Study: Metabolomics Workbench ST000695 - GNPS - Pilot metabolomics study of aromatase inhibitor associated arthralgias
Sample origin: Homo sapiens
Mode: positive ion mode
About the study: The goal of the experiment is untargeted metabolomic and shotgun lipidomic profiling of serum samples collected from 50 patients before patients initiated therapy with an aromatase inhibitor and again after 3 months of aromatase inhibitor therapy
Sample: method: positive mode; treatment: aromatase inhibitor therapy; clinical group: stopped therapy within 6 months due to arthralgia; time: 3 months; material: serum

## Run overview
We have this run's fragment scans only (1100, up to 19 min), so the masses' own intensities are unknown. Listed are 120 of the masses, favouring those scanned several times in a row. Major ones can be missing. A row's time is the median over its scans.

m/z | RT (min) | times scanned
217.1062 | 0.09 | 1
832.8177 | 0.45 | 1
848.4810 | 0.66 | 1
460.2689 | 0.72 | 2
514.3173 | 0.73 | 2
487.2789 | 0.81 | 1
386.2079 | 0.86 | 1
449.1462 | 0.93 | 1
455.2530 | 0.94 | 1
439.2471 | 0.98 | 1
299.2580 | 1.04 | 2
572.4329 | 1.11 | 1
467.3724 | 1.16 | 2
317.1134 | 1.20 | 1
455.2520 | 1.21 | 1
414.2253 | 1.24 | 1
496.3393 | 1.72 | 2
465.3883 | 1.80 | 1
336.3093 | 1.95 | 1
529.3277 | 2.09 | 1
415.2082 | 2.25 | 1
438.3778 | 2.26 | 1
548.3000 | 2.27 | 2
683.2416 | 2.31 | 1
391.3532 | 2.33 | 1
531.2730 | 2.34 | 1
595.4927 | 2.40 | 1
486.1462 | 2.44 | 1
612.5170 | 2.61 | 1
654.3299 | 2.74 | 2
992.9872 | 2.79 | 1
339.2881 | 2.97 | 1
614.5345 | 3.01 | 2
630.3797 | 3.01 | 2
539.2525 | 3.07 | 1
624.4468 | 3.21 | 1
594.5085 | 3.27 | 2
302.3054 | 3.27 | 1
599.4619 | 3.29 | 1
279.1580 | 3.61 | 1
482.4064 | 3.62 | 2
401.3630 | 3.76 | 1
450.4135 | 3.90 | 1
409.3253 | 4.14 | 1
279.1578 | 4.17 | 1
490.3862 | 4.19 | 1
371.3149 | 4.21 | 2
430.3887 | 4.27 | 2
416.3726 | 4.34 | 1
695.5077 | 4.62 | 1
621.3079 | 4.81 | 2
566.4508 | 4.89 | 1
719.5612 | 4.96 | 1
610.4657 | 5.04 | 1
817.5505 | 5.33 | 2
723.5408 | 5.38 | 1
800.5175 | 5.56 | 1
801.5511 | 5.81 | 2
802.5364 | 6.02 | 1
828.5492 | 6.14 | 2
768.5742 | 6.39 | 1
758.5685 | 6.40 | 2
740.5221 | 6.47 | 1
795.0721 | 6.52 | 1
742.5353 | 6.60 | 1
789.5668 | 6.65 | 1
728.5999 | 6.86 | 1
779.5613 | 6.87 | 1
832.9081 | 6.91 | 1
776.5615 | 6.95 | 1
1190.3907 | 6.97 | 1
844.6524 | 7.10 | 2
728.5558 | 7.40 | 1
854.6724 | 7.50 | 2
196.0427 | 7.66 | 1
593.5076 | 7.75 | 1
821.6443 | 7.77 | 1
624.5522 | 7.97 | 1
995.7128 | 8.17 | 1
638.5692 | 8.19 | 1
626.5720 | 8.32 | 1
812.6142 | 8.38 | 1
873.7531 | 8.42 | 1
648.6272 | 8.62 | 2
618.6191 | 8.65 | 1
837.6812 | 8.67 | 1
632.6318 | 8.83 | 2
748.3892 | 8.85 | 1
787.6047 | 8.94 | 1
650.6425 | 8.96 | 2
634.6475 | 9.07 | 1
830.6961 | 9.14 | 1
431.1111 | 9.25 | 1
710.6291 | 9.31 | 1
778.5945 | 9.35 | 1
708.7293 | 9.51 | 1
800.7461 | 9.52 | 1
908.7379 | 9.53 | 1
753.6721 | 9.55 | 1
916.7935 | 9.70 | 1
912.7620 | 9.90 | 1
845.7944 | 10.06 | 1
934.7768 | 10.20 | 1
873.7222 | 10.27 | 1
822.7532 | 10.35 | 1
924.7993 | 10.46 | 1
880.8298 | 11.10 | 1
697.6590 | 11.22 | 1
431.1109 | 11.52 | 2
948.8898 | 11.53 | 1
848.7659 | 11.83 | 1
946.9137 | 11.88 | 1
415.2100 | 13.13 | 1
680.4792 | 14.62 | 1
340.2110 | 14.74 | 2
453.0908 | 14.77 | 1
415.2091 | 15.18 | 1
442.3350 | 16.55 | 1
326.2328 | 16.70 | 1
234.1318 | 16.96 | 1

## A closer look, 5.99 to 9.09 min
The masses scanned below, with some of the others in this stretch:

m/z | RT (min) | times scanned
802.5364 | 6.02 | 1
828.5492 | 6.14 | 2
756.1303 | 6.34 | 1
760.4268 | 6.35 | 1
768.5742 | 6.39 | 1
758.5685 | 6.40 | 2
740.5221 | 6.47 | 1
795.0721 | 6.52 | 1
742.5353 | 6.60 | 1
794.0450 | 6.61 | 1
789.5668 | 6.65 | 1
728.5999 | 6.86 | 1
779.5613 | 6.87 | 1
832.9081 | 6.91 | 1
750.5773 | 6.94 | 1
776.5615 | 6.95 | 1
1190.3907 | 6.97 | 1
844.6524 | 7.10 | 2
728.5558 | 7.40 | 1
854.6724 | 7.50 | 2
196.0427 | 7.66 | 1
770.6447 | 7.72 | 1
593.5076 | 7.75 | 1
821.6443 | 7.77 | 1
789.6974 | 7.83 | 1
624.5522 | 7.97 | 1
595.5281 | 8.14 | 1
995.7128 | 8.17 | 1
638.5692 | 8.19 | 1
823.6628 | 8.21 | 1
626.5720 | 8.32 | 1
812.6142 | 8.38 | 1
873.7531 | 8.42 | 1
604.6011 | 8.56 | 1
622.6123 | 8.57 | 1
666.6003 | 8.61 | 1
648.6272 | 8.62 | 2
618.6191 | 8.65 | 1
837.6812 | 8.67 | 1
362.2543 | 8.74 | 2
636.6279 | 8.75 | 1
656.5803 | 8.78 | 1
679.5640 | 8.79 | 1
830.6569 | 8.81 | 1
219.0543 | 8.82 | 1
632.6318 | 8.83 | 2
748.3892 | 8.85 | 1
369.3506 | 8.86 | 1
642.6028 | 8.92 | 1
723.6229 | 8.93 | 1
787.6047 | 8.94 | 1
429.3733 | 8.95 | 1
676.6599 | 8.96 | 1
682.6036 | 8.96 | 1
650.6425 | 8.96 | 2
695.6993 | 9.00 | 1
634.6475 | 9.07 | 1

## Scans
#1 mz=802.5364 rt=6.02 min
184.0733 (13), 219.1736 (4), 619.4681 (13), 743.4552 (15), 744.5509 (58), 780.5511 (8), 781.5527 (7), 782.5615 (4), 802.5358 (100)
Tentatively the lipid PC 38:8 (C46H76NO8P, [M+H]+). Estimated probability 0.61.
Fragment ions:
184.0733 = C5H15NO4P+
219.1736 = C15H23O+
802.5358 = C46H77NO8P+ (precursor)

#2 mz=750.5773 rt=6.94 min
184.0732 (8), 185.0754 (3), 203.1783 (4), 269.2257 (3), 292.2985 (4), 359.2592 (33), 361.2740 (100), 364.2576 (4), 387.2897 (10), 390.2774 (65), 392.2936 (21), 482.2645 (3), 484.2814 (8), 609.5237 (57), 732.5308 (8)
Ranked ion formulas (unconfirmed): C42H82NNaO6P+ 0.13.

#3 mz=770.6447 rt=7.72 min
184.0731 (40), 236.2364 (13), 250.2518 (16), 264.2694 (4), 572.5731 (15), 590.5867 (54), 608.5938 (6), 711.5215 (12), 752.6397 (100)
Precursor loses H2O to 752.6397, C6H12O6 to 590.5867.

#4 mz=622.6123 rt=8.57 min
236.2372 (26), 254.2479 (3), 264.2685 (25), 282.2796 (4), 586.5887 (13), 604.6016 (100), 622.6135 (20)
Tentatively the lipid Cer 40:1;O2 (C40H79NO3, [M+H]+). Estimated probability 0.56.
Fragment ions:
236.2372 = C16H30N+
264.2685 = C18H34N+
604.6016 = C40H78NO2+
622.6135 = C40H80NO3+ (precursor)

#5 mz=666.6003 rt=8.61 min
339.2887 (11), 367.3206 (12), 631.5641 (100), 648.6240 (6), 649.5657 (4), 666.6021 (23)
C41H80NO5+; most likely C41H76O5 as [M+NH4]+. No structure assigned. Estimated probability 0.99.
Fragment ions:
339.2887 = C21H39O3+
367.3206 = C23H43O3+
631.5641 = C41H75O4+
666.6021 = C41H80NO5+ (precursor)

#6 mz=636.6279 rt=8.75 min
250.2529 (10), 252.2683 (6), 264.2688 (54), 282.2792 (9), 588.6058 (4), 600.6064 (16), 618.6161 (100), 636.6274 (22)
[M+H]+ of Cer 18:1;O2/23:0, C41H81NO3 (rule-based lipid annotation).
Fragment ions:
250.2529 = C17H32N+
252.2683 = C17H34N+
264.2688 = C18H34N+
282.2792 = C18H36NO+
600.6064 = C41H78NO+
618.6161 = C41H80NO2+
636.6274 = C41H82NO3+ (precursor)

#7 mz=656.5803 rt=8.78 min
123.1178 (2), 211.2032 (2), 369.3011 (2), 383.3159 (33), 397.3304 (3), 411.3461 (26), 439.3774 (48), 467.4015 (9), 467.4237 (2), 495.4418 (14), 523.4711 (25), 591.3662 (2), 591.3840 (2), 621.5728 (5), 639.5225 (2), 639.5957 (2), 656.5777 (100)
[M+NH4]+ of TG 36:0, C39H74O6 (rule-based lipid annotation). Only the total of carbons and double bonds is known.
Fragment ions:
383.3159 = C23H43O4+
397.3304 = C24H45O4+
411.3461 = C25H47O4+
439.3774 = C27H51O4+
495.4418 = C31H59O4+
523.4711 = C33H63O4+
656.5777 = C39H78NO6+ (precursor)

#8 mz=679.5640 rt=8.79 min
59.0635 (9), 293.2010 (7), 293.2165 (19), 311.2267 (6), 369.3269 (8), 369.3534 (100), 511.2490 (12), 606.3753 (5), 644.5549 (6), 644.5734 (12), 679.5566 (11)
Ion formula probably C45H75O4+. Estimated probability 0.71. Likely class: Steroids and steroid derivatives. A better scan would help confirm this.
Fragment ions:
369.3534 = C27H45+

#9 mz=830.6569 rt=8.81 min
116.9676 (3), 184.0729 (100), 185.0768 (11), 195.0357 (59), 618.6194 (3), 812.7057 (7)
Fragments are those of a phosphatidylcholine. Mass fits PC 39:1, C47H92NO8P, as [M+H]+.
Fragment ions:
184.0729 = C5H15NO4P+

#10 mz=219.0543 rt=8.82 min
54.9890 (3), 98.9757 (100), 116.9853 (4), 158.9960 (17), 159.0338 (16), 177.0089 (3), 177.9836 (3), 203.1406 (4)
Likely metal adduct ion. Estimated probability 0.60.

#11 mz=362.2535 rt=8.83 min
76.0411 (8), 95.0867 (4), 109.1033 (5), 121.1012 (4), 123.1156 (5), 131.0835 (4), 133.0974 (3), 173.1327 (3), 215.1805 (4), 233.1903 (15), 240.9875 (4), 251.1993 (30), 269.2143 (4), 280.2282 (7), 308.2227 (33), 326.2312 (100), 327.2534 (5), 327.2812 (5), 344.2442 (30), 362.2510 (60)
Precursor loses H2O to 344.2442, 3 H2O to 308.2227.

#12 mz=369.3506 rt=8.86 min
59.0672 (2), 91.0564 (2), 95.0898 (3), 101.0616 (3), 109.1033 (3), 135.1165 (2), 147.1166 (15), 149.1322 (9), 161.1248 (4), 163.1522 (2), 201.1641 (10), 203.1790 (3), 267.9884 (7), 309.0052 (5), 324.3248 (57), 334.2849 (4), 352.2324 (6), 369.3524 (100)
Ion formula C27H45+; adduct and structure open. A better scan would help confirm this.

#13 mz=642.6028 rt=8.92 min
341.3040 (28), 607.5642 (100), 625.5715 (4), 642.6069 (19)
diacylglycerol; DG 18:0_18:0; C39H76O5; [M+NH4]+. The spectrum gives chain length, not branching or attachment site.
Fragment ions:
341.3040 = C21H41O3+
607.5642 = C39H75O4+
642.6069 = C39H80NO5+ (precursor)

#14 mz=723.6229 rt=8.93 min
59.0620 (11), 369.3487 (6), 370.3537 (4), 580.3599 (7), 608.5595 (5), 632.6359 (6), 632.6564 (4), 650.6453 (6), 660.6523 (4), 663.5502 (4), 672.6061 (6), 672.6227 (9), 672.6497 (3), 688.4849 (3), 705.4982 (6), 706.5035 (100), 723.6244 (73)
Ion formula probably C43H83N2O6+. Another ion of the same compound would help confirm this.

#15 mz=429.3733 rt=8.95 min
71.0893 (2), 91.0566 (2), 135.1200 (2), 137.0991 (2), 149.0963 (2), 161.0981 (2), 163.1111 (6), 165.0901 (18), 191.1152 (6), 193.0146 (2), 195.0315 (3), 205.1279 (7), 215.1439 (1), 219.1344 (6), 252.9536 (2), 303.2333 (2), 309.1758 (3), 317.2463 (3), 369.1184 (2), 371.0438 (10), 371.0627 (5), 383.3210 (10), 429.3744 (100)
Ion formula probably C29H49O2+. A better scan would help confirm this.

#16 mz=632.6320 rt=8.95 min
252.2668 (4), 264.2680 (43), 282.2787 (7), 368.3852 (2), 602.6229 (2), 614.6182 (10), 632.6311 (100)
Ion formula C42H82NO2+; adduct and structure open. Estimated probability 1.00. Likely class: Sphingolipids.
Fragment ions:
264.2680 = C18H34N+
282.2787 = C18H36NO+
602.6229 = C41H80NO+
632.6311 = C42H82NO2+ (precursor)

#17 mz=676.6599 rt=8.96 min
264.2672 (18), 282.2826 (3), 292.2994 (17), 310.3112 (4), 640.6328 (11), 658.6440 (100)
Ion formula probably C44H86NO3+. A better scan would help confirm this.

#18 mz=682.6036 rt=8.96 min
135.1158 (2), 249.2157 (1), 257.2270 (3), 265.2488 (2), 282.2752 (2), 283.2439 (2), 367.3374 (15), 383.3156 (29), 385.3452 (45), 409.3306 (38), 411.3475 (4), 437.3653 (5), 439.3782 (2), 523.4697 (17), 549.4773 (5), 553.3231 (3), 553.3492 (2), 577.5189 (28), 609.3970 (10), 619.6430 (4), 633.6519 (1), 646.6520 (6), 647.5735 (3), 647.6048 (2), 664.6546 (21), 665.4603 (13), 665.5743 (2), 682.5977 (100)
Ranked ion formulas (unconfirmed): C40H80N3O5+ 0.09.

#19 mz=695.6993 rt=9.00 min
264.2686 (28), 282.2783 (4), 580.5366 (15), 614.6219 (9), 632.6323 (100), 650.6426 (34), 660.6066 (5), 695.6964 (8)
Ion formula probably C44H91N2O3+. Estimated probability 0.69.
Fragment ions:
264.2686 = C18H34N+
614.6219 = C42H80NO+
632.6323 = C42H82NO2+
650.6426 = C42H84NO3+
695.6964 = C44H91N2O3+ (precursor)

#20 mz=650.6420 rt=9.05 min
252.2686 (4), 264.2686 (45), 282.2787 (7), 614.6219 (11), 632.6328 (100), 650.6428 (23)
Level 3: Cer 18:1;O2/24:0 | C42H83NO3 | [M+H]+. Double-bond positions are not determined.
Fragment ions:
264.2686 = C18H34N+
282.2787 = C18H36NO+
614.6219 = C42H80NO+
632.6328 = C42H82NO2+
650.6428 = C42H84NO3+ (precursor)

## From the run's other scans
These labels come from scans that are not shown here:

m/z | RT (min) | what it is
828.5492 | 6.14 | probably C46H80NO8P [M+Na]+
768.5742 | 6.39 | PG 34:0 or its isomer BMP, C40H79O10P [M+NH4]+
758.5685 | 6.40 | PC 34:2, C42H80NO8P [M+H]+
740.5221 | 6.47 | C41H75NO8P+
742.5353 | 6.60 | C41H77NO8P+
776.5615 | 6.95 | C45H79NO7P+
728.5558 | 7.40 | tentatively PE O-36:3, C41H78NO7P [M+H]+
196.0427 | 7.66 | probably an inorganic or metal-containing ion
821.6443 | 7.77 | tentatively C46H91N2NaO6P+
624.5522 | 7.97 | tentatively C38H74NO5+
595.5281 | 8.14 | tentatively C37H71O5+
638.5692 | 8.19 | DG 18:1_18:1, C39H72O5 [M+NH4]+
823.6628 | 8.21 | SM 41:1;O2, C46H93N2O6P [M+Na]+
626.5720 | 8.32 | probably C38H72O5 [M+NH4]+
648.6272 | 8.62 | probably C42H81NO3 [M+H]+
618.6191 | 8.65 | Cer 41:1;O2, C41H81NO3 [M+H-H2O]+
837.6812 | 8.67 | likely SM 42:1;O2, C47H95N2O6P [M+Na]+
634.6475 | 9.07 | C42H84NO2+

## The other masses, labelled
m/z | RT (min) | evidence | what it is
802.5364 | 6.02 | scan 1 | tentatively PC 38:8, C46H76NO8P [M+H]+
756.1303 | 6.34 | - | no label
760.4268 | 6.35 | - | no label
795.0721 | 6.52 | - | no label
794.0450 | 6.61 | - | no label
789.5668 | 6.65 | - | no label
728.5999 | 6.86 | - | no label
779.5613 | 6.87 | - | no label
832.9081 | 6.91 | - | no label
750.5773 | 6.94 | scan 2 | no label
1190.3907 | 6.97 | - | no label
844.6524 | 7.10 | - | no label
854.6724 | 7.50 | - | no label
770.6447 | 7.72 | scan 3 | no label
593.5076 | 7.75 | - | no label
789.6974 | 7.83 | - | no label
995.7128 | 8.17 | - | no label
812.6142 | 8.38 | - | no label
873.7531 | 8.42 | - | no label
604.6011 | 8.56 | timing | probably [M+H-H2O]+ of the molecule that gives 622.6123 (tentatively Cer 40:1;O2)
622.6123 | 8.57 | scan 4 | tentatively Cer 40:1;O2, C40H79NO3 [M+H]+
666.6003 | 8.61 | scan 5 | probably C41H76O5 [M+NH4]+
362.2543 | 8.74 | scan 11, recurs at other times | no label (perhaps background, or a peak's tail)
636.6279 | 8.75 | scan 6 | Cer 18:1;O2/23:0, C41H81NO3 [M+H]+
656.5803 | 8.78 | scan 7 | TG 36:0, C39H74O6 [M+NH4]+
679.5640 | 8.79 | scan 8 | tentatively C45H75O4+
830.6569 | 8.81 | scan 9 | PC 39:1, C47H92NO8P [M+H]+
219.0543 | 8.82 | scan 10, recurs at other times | probably a metal adduct ion (perhaps background, or a peak's tail)
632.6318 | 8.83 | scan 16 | C42H82NO2+
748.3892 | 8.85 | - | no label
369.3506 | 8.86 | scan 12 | probably C27H45+
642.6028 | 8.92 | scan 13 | DG 18:0_18:0, C39H76O5 [M+NH4]+
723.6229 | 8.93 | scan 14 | tentatively C43H83N2O6+
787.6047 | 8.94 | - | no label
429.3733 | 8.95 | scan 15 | tentatively C29H49O2+
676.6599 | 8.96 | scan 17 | tentatively C44H86NO3+
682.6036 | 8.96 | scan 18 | no label
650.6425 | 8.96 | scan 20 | Cer 18:1;O2/24:0, C42H83NO3 [M+H]+
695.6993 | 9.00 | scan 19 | tentatively C44H91N2O3+

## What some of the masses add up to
- At 8.57 min, 2 masses probably come from one molecule, tentatively Cer 40:1;O2 (C40H79NO3): 622.6123 [M+H]+ and 604.6011 [M+H-H2O]+.